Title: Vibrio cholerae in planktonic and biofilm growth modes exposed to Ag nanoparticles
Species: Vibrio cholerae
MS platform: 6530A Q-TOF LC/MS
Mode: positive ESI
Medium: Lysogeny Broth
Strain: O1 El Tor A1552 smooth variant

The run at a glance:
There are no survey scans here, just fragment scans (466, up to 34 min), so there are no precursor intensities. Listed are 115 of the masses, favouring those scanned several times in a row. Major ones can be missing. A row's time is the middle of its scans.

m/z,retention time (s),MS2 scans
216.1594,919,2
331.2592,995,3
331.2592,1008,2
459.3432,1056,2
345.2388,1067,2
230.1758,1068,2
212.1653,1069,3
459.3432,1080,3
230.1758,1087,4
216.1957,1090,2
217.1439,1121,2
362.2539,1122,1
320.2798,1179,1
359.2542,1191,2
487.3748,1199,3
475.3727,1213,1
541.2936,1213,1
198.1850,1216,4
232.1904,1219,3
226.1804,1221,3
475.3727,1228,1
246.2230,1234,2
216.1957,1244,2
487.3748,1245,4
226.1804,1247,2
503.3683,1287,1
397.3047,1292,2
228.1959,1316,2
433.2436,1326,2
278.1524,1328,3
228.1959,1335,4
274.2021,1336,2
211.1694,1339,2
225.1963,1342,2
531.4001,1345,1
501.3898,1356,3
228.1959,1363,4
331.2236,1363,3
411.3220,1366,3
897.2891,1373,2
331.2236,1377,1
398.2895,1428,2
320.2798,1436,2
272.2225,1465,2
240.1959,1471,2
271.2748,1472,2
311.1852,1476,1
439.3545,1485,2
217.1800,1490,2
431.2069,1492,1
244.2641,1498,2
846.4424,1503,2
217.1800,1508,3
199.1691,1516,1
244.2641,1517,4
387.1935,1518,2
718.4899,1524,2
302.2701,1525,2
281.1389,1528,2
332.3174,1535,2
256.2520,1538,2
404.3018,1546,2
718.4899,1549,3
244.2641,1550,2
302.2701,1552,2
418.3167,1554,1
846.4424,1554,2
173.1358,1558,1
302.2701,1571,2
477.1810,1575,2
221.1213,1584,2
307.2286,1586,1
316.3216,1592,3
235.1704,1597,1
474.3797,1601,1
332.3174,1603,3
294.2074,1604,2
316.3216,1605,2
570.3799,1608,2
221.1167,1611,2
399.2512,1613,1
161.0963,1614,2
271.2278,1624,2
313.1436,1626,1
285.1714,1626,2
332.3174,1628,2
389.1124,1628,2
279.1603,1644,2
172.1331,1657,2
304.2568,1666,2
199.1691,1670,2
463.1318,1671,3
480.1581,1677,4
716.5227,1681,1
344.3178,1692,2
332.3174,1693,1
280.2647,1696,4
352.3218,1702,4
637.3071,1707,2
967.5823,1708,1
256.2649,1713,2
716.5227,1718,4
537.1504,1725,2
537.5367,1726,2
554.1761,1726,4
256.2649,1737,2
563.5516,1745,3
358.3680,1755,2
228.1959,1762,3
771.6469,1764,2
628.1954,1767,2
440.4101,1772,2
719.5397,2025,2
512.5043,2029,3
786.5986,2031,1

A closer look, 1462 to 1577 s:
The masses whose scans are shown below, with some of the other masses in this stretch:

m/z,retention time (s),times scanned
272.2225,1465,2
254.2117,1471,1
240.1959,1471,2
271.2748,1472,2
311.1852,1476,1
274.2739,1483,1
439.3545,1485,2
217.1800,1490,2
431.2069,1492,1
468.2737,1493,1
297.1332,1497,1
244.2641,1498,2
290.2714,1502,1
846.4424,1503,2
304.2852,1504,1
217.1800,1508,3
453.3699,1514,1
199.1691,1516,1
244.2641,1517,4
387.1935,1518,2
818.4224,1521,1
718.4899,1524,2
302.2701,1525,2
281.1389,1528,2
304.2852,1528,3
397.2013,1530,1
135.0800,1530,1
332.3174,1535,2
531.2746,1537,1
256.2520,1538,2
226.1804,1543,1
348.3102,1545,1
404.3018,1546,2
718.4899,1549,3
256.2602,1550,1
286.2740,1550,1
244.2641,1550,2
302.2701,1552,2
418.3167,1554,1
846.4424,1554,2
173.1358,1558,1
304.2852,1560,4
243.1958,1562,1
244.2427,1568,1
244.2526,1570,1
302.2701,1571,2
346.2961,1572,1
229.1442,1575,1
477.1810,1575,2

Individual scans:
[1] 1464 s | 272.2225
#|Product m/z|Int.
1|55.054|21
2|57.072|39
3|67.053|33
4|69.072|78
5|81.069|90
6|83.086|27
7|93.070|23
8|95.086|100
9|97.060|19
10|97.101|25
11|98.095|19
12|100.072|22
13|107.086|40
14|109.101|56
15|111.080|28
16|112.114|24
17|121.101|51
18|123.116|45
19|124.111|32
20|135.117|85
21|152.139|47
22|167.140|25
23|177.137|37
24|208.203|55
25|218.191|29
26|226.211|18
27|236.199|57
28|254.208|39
Ion formula C15H30NO3+; adduct and structure open. (p = 1.00).
Assigned peaks: 55.054 C4H7+ | 67.053 C5H7+ | 81.069 C6H9+ | 83.086 C6H11+ | 93.070 C7H9+ | 95.086 C7H11+ | 97.101 C7H13+ | 107.086 C8H11+ | 109.101 C8H13+ | 111.080 C7H11O+ | 121.101 C9H13+ | 123.116 C9H15+ | 124.111 C8H14N+ | 135.117 C10H15+ | 218.191 C15H24N+ (loss of 3 H2O) | 236.199 C15H26NO+ (loss of 2 H2O)

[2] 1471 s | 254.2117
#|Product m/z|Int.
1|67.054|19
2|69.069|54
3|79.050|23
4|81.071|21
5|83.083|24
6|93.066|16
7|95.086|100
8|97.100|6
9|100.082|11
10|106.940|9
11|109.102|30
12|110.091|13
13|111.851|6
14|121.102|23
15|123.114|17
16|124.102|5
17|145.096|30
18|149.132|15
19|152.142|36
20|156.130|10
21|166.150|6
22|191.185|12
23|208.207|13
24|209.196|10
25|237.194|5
Ion formula C15H28NO2+; adduct and structure open. (p = 0.97).
Assigned peaks: 67.054 C5H7+ | 69.069 C5H9+ | 95.086 C7H11+ | 97.100 C7H13+ | 109.102 C8H13+ | 121.102 C9H13+ | 149.132 C11H17+ | 152.142 C10H18N+ | 208.207 C14H26N+ (loss of CH2O2)

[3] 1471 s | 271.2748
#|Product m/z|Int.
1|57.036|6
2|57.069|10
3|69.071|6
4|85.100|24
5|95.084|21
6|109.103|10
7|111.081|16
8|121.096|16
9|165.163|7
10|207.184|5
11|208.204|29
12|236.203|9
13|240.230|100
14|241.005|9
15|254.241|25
Ion C16H35N2O+, likely [M+H]+ of C16H34N2O; structure open. A better scan would help confirm this. (p = 0.75).
Assigned peaks: 57.069 C4H9+ | 85.100 C6H13+ | 95.084 C7H11+ | 111.081 C7H11O+ | 208.204 C14H26N+ | 240.230 C15H30NO+ (loss of CH5N)

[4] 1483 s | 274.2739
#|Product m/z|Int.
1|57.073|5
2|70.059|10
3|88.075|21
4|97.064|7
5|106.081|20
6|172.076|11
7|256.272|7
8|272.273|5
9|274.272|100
Ion formula C16H36NO2+; adduct and structure open.

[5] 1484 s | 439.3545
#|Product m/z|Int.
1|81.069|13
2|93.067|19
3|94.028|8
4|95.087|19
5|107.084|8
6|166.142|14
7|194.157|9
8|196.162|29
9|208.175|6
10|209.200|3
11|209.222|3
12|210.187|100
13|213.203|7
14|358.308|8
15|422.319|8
Ion formula probably C25H47N2O4+. A better scan would help confirm this.

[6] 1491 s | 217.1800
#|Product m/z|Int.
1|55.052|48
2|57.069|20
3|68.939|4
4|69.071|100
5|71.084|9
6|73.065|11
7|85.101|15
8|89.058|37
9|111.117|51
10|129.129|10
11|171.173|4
Ion C12H25O3+, likely [M+H]+ of C12H24O3; structure open. (p = 0.94).
Chance of each structure for C12H24O3 [M+H]+: CC(C)C(=O)OCC(C)(C)C(O)C(C)C: 0.28 | (1-hydroxy-2,2,4-trimethylpentan-3-yl) 2-methylpropanoate, CC(C)C(=O)OC(C(C)C)C(C)(C)CO: 0.07 | 3-hydroxy-2,4,4-trimethylpentyl 2-methylpropanoate, CC(C)C(=O)OCC(C)C(O)C(C)(C)C: 0.03 | CC(C)C(=O)OC(C(C)CO)C(C)(C)C: 0.03 | other: 0.59
Assigned peaks: 57.069 C4H9+ | 69.071 C5H9+ | 71.084 C5H11+ | 73.065 C4H9O+ | 85.101 C6H13+ | 111.117 C8H15+

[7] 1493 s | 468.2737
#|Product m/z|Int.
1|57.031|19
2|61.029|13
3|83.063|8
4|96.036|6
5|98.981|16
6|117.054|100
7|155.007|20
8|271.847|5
By mass alone: 117.054 C5H9O3+, 61.029 C2H5O2+. Formula: undetermined. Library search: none.

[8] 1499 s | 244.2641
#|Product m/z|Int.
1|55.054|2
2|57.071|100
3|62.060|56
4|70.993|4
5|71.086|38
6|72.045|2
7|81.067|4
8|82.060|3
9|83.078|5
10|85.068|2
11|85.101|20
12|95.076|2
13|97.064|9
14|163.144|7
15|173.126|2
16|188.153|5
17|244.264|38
Ion C15H34NO+, likely [M+H]+ of C15H33NO; structure open. (p = 0.97).
Chance of each structure for C15H33NO [M+H]+: 2-(tridecan-2-ylamino)ethanol, CCCCCCCCCCCC(C)NCCO: 0.15 | other: 0.85
Assigned peaks: 57.071 C4H9+ | 62.060 C2H8NO+ | 71.086 C5H11+ | 85.101 C6H13+ | 244.264 C15H34NO+ (precursor)

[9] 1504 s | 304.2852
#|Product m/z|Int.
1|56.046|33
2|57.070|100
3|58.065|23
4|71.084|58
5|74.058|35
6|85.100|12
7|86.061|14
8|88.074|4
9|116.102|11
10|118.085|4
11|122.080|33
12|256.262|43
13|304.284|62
Ion C17H38NO3+, likely [M+H]+ of C17H37NO3; structure open. (p = 0.82). Likely class: Organonitrogen compounds.
Chance of each structure for C17H37NO3 [M+H]+: N,N-bis(2-hydroxyethyl)tridecan-1-amine oxide, CCCCCCCCCCCCC[N+]([O-])(CCO)CCO: 0.49 | other: 0.51
Assigned peaks: 57.070 C4H9+ | 58.065 C3H8N+ | 85.100 C6H13+ | 86.061 C4H8NO+ | 122.080 C4H12NO3+ | 256.262 C16H34NO+ (loss of CH4O2) | 304.284 C17H38NO3+ (precursor)

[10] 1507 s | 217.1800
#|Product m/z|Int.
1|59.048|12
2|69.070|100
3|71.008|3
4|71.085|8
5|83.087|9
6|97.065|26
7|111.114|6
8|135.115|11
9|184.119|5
Probably FA 10:0;O ethyl ester, C12H24O3, as [M+H]+. (p = 0.84).
Assigned peaks: 59.048 C3H7O+ | 69.070 C5H9+ | 71.085 C5H11+ | 83.087 C6H11+ | 97.065 C6H9O+

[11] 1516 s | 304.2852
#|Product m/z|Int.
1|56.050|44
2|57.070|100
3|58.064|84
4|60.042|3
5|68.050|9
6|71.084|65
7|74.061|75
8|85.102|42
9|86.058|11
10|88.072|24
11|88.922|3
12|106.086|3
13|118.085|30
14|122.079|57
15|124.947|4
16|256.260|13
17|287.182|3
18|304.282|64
Ion C17H38NO3+, likely [M+H]+ of C17H37NO3; structure open. (p = 0.83). Likely class: Organonitrogen compounds.
Chance of each structure for C17H37NO3 [M+H]+: N,N-bis(2-hydroxyethyl)tridecan-1-amine oxide, CCCCCCCCCCCCC[N+]([O-])(CCO)CCO: 0.49 | other: 0.51
Assigned peaks: 56.050 C3H6N+ | 57.070 C4H9+ | 58.064 C3H8N+ | 68.050 C4H6N+ | 71.084 C5H11+ | 74.061 C3H8NO+ | 85.102 C6H13+ | 118.085 C5H12NO2+ | 304.282 C17H38NO3+ (precursor)

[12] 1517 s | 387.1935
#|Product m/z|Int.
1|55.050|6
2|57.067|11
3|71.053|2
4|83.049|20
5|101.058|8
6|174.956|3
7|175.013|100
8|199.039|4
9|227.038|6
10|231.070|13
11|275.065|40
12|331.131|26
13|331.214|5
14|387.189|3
Ion formula probably C21H27N2O5+. (p = 0.75).
Assigned peaks: 83.049 C5H7O+ | 199.039 C12H7O3+ | 275.065 C13H11N2O5+ | 331.131 C17H19N2O5+ (loss of C4H8) | 387.189 C21H27N2O5+ (precursor)

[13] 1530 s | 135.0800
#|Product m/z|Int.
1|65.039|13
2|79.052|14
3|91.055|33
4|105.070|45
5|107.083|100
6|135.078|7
Ion C9H11O+, likely [M+H]+ of C9H10O; structure open.

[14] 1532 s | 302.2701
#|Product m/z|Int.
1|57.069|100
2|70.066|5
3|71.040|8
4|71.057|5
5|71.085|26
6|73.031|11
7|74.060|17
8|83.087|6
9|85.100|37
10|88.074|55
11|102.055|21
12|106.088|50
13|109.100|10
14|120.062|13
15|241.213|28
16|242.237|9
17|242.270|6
Ion C17H36NO3+, likely [M+H]+ of C17H35NO3; structure open. (p = 0.93).
Assigned peaks: 57.069 C4H9+ | 70.066 C4H8N+ | 71.085 C5H11+ | 74.060 C3H8NO+ | 83.087 C6H11+ | 85.100 C6H13+ | 102.055 C4H8NO2+ | 109.100 C8H13+

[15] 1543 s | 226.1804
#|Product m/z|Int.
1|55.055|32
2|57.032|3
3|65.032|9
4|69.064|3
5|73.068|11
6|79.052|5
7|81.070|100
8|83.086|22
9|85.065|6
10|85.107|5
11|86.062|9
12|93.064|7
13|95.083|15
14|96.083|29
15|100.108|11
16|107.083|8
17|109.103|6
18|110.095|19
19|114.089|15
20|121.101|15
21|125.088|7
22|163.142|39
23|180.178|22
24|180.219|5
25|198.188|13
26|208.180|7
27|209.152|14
Ion C13H24NO2+, likely [M+H]+ of C13H23NO2; structure open. (p = 0.80).
Assigned peaks: 55.055 C4H7+ | 81.070 C6H9+ | 83.086 C6H11+ | 85.065 C5H9O+ | 110.095 C7H12N+ | 121.101 C9H13+ | 209.152 C13H21O2+ (loss of NH3)

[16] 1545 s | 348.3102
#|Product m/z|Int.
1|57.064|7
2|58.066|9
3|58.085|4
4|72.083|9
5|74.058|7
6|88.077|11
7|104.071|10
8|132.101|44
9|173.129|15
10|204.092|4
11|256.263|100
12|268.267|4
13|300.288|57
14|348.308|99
Ion formula C19H42NO4+; adduct and structure open. (p = 0.97).
Assigned peaks: 58.066 C3H8N+ | 88.077 C4H10NO+ | 104.071 C4H10NO2+ | 132.101 C6H14NO2+ | 256.263 C16H34NO+ (loss of C3H8O3) | 300.288 C18H38NO2+ (loss of CH4O2) | 348.308 C19H42NO4+ (precursor)

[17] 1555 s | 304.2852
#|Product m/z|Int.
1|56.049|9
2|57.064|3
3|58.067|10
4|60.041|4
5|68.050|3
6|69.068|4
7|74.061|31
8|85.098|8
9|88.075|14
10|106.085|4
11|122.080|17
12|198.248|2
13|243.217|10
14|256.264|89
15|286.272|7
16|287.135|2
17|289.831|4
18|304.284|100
Ion formula C17H38NO3+; adduct and structure open. (p = 0.98). Likely class: Organonitrogen compounds.
Chance of each structure for C17H37NO3 [M+H]+: N,N-bis(2-hydroxyethyl)tridecan-1-amine oxide, CCCCCCCCCCCCC[N+]([O-])(CCO)CCO: 0.51 | other: 0.49
Assigned peaks: 56.049 C3H6N+ | 69.068 C5H9+ | 74.061 C3H8NO+ | 88.075 C4H10NO+ | 106.085 C4H12NO2+ | 122.080 C4H12NO3+ | 256.264 C16H34NO+ (loss of CH4O2) | 286.272 C17H36NO2+ (loss of H2O) | 304.284 C17H38NO3+ (precursor)

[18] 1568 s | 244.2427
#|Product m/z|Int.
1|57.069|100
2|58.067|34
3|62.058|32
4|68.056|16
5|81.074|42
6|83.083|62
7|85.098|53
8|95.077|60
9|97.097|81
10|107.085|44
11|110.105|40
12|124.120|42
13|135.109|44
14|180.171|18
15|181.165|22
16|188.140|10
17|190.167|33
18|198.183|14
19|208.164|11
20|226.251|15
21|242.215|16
Formula: undetermined. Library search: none.

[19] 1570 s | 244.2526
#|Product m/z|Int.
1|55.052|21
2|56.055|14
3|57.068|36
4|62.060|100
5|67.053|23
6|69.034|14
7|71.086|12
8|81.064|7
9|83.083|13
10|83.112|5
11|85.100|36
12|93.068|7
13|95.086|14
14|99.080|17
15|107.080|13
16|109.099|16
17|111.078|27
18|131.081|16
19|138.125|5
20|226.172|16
Formula: undetermined. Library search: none.

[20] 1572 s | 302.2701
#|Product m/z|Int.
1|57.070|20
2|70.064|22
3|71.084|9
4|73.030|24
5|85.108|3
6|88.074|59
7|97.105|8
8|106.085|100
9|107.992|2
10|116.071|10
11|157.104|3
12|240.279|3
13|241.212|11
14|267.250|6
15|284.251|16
Ion C17H36NO3+, likely [M+H]+ of C17H35NO3; structure open. (p = 0.94). Likely class: Fatty Acyls.
Chance of each structure for C17H35NO3 [M+H]+: N,N-bis(2-hydroxyethyl)tridecanamide, CCCCCCCCCCCCC(=O)N(CCO)CCO: 0.16 | other: 0.84
Assigned peaks: 57.070 C4H9+ | 70.064 C4H8N+ | 71.084 C5H11+ | 88.074 C4H10NO+ | 106.085 C4H12NO2+ | 116.071 C5H10NO2+

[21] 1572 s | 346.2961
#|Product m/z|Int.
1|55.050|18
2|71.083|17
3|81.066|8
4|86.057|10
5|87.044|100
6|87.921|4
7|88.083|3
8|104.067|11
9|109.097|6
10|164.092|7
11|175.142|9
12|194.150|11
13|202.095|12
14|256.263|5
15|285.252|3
Ion formula probably C19H40NO4+. A better scan would help confirm this. (p = 0.71).
Assigned peaks: 87.044 C4H7O2+ | 164.092 C6H14NO4+ | 256.263 C16H34NO+ (loss of C3H6O3)

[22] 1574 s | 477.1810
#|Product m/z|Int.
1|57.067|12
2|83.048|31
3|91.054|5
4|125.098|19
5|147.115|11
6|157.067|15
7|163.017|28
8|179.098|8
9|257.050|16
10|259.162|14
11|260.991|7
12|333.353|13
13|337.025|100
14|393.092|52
Ion formula probably C21H35O8P2+. A better scan would help confirm this. (p = 0.72).
Chance of each structure for C21H34O8P2 [M+H]+: CCOP1(=O)OCC2(CO1)COP(=O)(Oc1ccc(C(C)(C)C)cc1C(C)(C)C)OC2 (in silico): 0.07 | CCOP1(=O)OCC2(CO1)COP(=O)(Oc1c(C(C)(C)C)cccc1C(C)(C)C)OC2 (in silico): 0.03 | other: 0.90
Assigned peaks: 83.048 C5H7O+ | 91.054 C7H7+ | 147.115 C11H15+ | 260.991 C5H11O8P2+ | 337.025 C11H15O8P2+

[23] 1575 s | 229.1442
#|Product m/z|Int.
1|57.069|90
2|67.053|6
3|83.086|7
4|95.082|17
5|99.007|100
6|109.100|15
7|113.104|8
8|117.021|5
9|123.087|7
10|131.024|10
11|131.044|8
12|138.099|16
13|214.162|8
Ion C12H21O4+, likely [M+H]+ of C12H20O4; structure open. (p = 0.92). Likely class: Fatty Acyls.
Assigned peaks: 57.069 C4H9+ | 67.053 C5H7+ | 83.086 C6H11+ | 99.007 C4H3O3+ | 109.100 C8H13+

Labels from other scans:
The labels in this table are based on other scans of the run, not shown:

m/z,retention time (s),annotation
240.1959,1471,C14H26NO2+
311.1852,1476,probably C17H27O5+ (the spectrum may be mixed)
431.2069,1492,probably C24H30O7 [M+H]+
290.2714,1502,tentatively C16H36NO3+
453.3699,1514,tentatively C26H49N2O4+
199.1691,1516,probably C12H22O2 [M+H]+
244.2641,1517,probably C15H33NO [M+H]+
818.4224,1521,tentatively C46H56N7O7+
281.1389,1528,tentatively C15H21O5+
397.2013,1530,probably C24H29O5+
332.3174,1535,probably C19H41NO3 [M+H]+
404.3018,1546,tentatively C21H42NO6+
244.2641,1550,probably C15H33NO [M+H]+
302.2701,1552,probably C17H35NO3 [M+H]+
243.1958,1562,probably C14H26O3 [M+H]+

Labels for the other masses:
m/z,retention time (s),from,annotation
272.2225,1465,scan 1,C15H30NO3+
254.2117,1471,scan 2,C15H28NO2+
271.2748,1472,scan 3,probably C16H34N2O [M+H]+
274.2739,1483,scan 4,probably C16H36NO2+
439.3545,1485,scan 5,tentatively C25H47N2O4+
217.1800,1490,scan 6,probably C12H24O3 [M+H]+
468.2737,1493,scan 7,unassigned
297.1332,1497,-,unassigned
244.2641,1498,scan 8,probably C15H33NO [M+H]+
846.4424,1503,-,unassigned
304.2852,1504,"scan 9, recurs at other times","probably C17H37NO3 [M+H]+ (perhaps background, or a peak's tail)"
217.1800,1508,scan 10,"likely FA 10:0;O ethyl ester, C12H24O3 [M+H]+"
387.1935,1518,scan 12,tentatively C21H27N2O5+
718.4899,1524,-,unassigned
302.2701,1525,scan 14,probably C17H35NO3 [M+H]+
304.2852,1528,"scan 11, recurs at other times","probably C17H37NO3 [M+H]+ (perhaps background, or a peak's tail)"
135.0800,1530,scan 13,probably C9H10O [M+H]+
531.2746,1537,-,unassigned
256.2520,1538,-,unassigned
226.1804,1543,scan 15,probably C13H23NO2 [M+H]+
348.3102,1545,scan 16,C19H42NO4+
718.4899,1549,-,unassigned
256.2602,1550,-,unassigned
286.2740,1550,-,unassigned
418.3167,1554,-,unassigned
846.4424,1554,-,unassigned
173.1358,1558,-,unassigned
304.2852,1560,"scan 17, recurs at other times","C17H38NO3+ (perhaps background, or a peak's tail)"
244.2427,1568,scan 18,unassigned
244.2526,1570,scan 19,unassigned
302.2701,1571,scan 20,probably C17H35NO3 [M+H]+
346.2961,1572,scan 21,tentatively C19H40NO4+
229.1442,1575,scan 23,probably C12H20O4 [M+H]+
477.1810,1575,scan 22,tentatively C21H35O8P2+